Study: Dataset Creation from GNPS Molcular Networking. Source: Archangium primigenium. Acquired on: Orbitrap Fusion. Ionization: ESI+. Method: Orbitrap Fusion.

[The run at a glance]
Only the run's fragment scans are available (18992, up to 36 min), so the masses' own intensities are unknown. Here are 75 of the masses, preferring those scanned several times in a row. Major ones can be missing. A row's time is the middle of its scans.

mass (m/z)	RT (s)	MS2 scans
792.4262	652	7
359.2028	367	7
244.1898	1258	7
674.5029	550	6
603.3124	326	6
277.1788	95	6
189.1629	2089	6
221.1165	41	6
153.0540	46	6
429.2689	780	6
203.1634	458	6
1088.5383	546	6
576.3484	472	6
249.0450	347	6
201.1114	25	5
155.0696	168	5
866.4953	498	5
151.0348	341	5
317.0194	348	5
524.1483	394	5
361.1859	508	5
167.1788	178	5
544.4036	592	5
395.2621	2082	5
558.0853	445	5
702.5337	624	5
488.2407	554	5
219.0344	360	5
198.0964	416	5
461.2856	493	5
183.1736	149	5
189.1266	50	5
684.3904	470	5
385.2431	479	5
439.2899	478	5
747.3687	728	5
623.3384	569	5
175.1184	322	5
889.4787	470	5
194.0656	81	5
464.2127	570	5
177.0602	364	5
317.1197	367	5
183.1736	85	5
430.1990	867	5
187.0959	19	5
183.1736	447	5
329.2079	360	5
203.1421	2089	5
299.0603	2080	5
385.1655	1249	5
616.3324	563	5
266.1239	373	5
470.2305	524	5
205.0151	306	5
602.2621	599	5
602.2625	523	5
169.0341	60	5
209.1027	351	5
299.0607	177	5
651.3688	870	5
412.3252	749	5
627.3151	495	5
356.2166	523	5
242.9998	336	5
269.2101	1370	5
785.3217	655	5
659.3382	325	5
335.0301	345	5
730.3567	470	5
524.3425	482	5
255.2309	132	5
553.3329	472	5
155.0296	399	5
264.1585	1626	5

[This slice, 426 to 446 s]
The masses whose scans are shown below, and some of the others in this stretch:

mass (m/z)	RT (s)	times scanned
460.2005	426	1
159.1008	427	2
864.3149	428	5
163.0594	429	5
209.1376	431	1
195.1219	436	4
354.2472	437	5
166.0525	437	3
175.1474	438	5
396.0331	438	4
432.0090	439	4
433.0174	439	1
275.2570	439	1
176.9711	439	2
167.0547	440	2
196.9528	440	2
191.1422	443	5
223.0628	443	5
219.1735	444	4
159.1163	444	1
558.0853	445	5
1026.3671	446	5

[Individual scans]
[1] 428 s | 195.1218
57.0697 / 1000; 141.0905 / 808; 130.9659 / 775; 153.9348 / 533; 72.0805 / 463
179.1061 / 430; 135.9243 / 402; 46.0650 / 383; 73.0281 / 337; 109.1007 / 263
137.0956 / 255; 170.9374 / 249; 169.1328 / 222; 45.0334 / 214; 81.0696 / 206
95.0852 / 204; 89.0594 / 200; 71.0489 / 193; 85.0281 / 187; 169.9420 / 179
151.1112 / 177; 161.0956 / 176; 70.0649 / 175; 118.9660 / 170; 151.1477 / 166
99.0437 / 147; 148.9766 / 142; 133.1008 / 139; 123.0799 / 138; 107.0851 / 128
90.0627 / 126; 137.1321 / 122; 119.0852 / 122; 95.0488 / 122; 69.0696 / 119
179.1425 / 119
Losses from the precursor: 3 H2O to 141.0905. Low-mass fragments fit 137.1321 C10H17+, 133.1008 C10H13+, 119.0852 C9H11+, 95.0852 C7H11+, 89.0594 C4H9O2+, 81.0696 C6H9+, 72.0805 C4H10N+, 70.0649 C4H8N+, 69.0696 C5H9+, 57.0697 C4H9+, 46.0650 C2H8N+, 45.0334 C2H5O+. Commonly read as 89.0594 (polyethylene glycol unit), 70.0649 (proline immonium), though other structures fit. No confident formula. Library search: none.

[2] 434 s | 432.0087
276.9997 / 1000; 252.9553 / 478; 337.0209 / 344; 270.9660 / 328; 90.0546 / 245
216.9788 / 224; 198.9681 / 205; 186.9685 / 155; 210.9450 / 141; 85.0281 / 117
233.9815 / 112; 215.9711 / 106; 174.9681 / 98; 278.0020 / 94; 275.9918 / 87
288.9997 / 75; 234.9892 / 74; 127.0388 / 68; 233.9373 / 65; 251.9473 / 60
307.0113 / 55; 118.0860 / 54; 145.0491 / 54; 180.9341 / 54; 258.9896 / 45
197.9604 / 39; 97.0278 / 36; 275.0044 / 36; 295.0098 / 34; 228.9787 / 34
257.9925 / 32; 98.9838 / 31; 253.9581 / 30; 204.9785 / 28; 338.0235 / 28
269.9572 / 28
Low-mass fragments fit 145.0491 C6H9O4+, 127.0388 C6H7O3+, 118.0860 C5H12NO2+, 90.0546 C3H8NO2+, 85.0281 C4H5O2+. No confident formula. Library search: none.

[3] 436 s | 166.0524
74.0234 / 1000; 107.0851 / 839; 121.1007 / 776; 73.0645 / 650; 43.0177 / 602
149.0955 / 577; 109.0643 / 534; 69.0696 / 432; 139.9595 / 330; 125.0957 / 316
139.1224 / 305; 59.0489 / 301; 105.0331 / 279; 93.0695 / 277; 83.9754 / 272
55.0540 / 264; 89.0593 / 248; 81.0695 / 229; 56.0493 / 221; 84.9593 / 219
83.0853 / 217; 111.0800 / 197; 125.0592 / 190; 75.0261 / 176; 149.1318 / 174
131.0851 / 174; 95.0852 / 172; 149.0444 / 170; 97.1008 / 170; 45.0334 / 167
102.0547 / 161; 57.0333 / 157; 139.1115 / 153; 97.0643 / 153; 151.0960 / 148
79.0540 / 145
Tentative composition C5H12NO3S+. The call may need more than this one scan. Much of the strong signal is not assigned to this ion.

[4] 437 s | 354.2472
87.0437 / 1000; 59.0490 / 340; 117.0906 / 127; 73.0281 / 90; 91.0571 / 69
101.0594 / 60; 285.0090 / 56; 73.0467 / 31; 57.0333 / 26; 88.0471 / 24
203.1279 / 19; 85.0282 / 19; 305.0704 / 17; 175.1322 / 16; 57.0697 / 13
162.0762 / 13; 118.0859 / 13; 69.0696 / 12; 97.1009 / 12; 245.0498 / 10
Tentative composition C16H36NO7+. Estimated probability 0.83.
Peaks:
117.0906: C6H13O2+
101.0594: C5H9O2+
87.0437: C4H7O2+
73.0281: C3H5O2+
59.0490: C3H7O+

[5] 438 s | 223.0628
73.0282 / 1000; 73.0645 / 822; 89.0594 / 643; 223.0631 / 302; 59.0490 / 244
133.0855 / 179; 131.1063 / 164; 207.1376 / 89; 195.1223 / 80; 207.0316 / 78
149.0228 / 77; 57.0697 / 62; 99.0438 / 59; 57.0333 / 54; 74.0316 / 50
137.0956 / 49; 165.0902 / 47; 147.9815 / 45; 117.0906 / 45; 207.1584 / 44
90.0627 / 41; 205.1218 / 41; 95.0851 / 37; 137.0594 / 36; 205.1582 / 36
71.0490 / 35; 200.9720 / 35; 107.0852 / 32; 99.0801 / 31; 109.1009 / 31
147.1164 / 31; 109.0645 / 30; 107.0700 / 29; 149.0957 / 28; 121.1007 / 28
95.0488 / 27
Low-mass fragments fit 133.0855 C6H13O3+, 131.1063 C7H15O2+, 99.0438 C5H7O2+, 89.0594 C4H9O2+, 73.0645 C4H9O+, 73.0282 C3H5O2+, 59.0490 C3H7O+, 57.0697 C4H9+, 57.0333 C3H5O+. Commonly read as 133.0855 (polyethylene glycol unit), 89.0594 (polyethylene glycol unit), though other structures fit. No confident formula. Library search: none.

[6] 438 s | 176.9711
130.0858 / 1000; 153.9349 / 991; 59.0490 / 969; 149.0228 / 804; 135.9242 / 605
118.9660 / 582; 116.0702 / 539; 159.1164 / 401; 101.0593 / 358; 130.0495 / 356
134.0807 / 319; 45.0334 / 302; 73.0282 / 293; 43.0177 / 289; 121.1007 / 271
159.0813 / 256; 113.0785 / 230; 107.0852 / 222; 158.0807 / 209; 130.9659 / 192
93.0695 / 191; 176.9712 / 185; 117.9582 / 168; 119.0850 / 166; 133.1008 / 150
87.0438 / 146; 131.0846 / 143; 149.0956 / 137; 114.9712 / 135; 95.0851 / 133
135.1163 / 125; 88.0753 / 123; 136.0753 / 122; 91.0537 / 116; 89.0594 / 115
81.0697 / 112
Losses from the precursor: CH2O2 to 130.9659. No confident formula. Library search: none.

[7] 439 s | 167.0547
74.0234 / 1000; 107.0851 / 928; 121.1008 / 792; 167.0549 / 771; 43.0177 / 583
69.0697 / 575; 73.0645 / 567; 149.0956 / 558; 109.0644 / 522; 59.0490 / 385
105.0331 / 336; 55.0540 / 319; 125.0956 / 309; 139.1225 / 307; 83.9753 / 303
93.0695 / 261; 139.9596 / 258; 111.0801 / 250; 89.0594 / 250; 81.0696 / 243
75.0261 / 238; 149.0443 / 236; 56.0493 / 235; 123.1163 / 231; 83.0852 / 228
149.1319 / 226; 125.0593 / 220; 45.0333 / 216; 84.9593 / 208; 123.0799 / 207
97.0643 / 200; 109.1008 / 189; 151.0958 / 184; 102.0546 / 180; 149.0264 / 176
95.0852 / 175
Losses from the precursor: H2O to 149.0443. Low-mass fragments fit 149.0443 C5H9O5+, 102.0546 C4H8NO2+, 97.0643 C6H9O+, 89.0594 C4H9O2+, 74.0234 C2H4NO2+, 59.0490 C3H7O+, 56.0493 C3H6N+, 45.0333 C2H5O+, 43.0177 C2H3O+. Commonly read as 89.0594 (polyethylene glycol unit), though other structures fit. No confident formula. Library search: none.

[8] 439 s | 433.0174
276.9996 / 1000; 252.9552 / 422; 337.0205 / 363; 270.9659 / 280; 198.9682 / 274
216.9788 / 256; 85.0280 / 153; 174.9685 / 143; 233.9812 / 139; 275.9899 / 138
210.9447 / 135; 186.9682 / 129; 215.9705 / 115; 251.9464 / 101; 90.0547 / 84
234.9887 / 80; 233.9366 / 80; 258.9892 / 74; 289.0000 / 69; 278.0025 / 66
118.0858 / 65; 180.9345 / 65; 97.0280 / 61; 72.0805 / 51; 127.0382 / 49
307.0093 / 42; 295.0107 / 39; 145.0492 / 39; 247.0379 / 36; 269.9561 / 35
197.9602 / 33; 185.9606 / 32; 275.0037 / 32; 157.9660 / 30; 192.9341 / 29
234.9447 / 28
Losses from the precursor: C6H10O5 to 270.9659, C6H12O6 to 252.9552. Low-mass fragments fit 118.0858 C5H12NO2+, 97.0280 C5H5O2+, 90.0547 C3H8NO2+, 85.0280 C4H5O2+, 72.0805 C4H10N+. No confident formula. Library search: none.

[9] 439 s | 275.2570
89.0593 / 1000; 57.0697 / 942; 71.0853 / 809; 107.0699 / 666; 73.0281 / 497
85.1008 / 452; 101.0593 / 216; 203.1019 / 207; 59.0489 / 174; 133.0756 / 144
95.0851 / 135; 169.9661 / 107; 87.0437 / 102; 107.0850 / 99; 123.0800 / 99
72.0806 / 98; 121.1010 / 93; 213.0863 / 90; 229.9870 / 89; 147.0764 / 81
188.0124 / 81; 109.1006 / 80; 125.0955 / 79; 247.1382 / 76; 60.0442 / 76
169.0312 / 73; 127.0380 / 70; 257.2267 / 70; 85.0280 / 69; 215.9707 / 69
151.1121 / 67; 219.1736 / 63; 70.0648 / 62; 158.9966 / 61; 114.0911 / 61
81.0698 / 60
Likely 2-(2-dodecoxyethoxy)ethanol, CCCCCCCCCCCCOCCOCCO or a close isomer (C16H34O3, [M+H]+). Estimated probability 0.72. Class: Organooxygen compounds.
Peaks:
125.0955: C8H13O+
121.1010: C9H13+
109.1006: C8H13+
107.0850: C8H11+
107.0699: C4H11O3+
101.0593: C5H9O2+
95.0851: C7H11+
87.0437: C4H7O2+
85.1008: C6H13+
81.0698: C6H9+
73.0281: C3H5O2+
71.0853: C5H11+
59.0489: C3H7O+
57.0697: C4H9+

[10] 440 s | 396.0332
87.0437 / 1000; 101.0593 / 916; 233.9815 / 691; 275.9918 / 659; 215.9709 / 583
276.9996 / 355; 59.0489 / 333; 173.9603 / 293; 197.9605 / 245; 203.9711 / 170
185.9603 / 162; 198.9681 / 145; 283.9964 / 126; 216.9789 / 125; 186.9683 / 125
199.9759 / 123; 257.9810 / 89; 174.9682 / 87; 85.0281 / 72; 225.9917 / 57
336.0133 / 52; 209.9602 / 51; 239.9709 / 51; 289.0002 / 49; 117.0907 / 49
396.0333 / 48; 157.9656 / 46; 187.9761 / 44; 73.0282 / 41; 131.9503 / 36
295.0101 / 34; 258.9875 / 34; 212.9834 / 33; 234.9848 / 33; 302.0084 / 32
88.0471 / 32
Losses from the precursor: C6H10O5 to 233.9815, C6H12O6 to 215.9709. Low-mass fragments fit 101.0593 C5H9O2+, 87.0437 C4H7O2+, 85.0281 C4H5O2+, 59.0489 C3H7O+. No confident formula. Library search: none.

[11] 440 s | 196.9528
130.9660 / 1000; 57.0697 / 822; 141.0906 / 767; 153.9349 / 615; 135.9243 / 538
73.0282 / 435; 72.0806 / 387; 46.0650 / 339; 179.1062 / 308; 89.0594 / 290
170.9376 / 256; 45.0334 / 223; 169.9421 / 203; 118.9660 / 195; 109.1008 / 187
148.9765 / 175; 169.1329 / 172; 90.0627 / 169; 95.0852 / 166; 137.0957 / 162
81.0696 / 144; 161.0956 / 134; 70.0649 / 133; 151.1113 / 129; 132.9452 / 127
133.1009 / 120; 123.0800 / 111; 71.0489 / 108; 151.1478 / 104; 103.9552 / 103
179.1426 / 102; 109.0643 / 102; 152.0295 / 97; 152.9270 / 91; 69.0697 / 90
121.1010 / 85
Losses from the precursor: HCN to 169.9421. No confident formula. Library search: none.

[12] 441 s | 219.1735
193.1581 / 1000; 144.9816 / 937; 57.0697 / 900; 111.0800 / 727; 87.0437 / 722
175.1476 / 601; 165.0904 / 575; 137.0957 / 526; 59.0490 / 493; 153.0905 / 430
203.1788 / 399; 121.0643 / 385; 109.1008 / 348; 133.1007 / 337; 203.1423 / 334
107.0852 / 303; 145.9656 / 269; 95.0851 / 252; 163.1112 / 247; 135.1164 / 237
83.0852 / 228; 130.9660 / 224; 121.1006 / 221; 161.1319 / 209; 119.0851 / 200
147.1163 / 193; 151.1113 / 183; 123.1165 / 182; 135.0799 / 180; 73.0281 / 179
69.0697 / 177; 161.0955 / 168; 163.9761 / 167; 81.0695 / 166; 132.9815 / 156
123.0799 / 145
Composition C15H23O+; not identified further. Estimated probability 1.00.
Peaks:
203.1423: C14H19O+ loss of CH4
193.1581: C13H21O+ loss of C2H2
175.1476: C13H19+ loss of C2H4O
163.1112: C11H15O+ loss of C4H8
161.1319: C12H17+ loss of C3H6O
161.0955: C11H13O+ loss of C4H10
151.1113: C10H15O+ loss of C5H8
147.1163: C11H15+ loss of C4H8O
137.0957: C9H13O+ loss of C6H10
135.1164: C10H15+ loss of C5H8O
135.0799: C9H11O+ loss of C6H12
133.1007: C10H13+ loss of C5H10O
123.1165: C9H15+ loss of C6H8O
123.0799: C8H11O+ loss of C7H12
121.1006: C9H13+ loss of C6H10O
121.0643: C8H9O+ loss of C7H14
119.0851: C9H11+
111.0800: C7H11O+
109.1008: C8H13+
107.0852: C8H11+
95.0851: C7H11+
83.0852: C6H11+
81.0695: C6H9+
69.0697: C5H9+
59.0490: C3H7O+
57.0697: C4H9+

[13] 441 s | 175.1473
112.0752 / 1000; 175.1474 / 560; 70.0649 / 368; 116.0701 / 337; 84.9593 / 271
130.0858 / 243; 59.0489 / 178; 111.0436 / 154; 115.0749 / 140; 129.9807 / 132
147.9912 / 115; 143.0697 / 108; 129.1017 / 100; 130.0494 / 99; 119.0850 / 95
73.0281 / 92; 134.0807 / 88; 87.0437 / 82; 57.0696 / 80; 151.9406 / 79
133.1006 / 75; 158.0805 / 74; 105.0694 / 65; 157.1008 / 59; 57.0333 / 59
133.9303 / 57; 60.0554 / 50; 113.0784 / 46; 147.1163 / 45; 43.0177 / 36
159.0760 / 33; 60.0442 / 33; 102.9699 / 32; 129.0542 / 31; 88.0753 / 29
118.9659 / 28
Low-mass fragments fit 133.1006 C10H13+, 119.0850 C9H11+, 105.0694 C8H9+, 57.0696 C4H9+. No confident formula. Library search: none.

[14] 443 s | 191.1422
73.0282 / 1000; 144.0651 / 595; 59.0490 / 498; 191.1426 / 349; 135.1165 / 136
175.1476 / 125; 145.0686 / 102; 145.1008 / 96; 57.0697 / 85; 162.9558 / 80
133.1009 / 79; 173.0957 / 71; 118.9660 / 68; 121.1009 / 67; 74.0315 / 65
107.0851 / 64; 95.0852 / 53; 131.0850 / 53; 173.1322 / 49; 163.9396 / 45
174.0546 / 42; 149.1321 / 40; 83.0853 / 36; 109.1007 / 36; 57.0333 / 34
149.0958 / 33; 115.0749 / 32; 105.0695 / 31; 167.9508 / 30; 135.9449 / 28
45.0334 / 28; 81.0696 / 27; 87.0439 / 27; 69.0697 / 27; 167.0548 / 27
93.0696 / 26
Composition C13H19O+; not identified further. Much of the strong signal is not assigned to this ion.

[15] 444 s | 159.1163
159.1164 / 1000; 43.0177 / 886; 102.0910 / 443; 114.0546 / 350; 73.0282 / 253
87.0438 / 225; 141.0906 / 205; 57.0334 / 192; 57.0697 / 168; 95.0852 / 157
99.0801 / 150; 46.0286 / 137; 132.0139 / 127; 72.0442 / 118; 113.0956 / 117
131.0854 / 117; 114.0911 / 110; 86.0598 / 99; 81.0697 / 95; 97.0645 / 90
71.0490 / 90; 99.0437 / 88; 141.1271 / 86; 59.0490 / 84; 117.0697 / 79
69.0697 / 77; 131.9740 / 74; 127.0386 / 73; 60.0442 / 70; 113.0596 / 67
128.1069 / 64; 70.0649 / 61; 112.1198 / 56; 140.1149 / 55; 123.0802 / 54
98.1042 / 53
Composition C12H15+; not identified further. This ion alone may not settle the call.

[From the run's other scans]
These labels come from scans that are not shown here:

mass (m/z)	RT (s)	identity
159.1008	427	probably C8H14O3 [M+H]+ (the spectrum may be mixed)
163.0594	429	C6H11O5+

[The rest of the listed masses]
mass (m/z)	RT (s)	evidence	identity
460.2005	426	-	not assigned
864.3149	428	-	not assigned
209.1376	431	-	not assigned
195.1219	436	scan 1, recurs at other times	not assigned (perhaps background, or a peak's tail)
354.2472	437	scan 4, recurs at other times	tentatively C16H36NO7+ (perhaps background, or a peak's tail)
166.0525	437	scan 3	tentatively C5H12NO3S+ (the spectrum may be mixed)
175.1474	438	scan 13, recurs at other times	not assigned (perhaps background, or a peak's tail)
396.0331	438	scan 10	not assigned
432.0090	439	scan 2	not assigned
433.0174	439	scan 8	not assigned
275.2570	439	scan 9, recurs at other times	likely 2-(2-dodecoxyethoxy)ethanol or an isomer, C16H34O3 [M+H]+, usually a lab contaminant (perhaps background, or a peak's tail)
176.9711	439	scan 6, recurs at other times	not assigned (perhaps background, or a peak's tail)
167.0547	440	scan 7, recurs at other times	not assigned (perhaps background, or a peak's tail)
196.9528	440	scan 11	not assigned
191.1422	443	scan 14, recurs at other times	probably C13H19O+ (the spectrum may be mixed) (perhaps background, or a peak's tail)
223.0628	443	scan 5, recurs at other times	not assigned (perhaps background, or a peak's tail)
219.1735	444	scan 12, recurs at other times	C15H23O+ (perhaps background, or a peak's tail)
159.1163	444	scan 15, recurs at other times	probably C12H15+ (perhaps background, or a peak's tail)
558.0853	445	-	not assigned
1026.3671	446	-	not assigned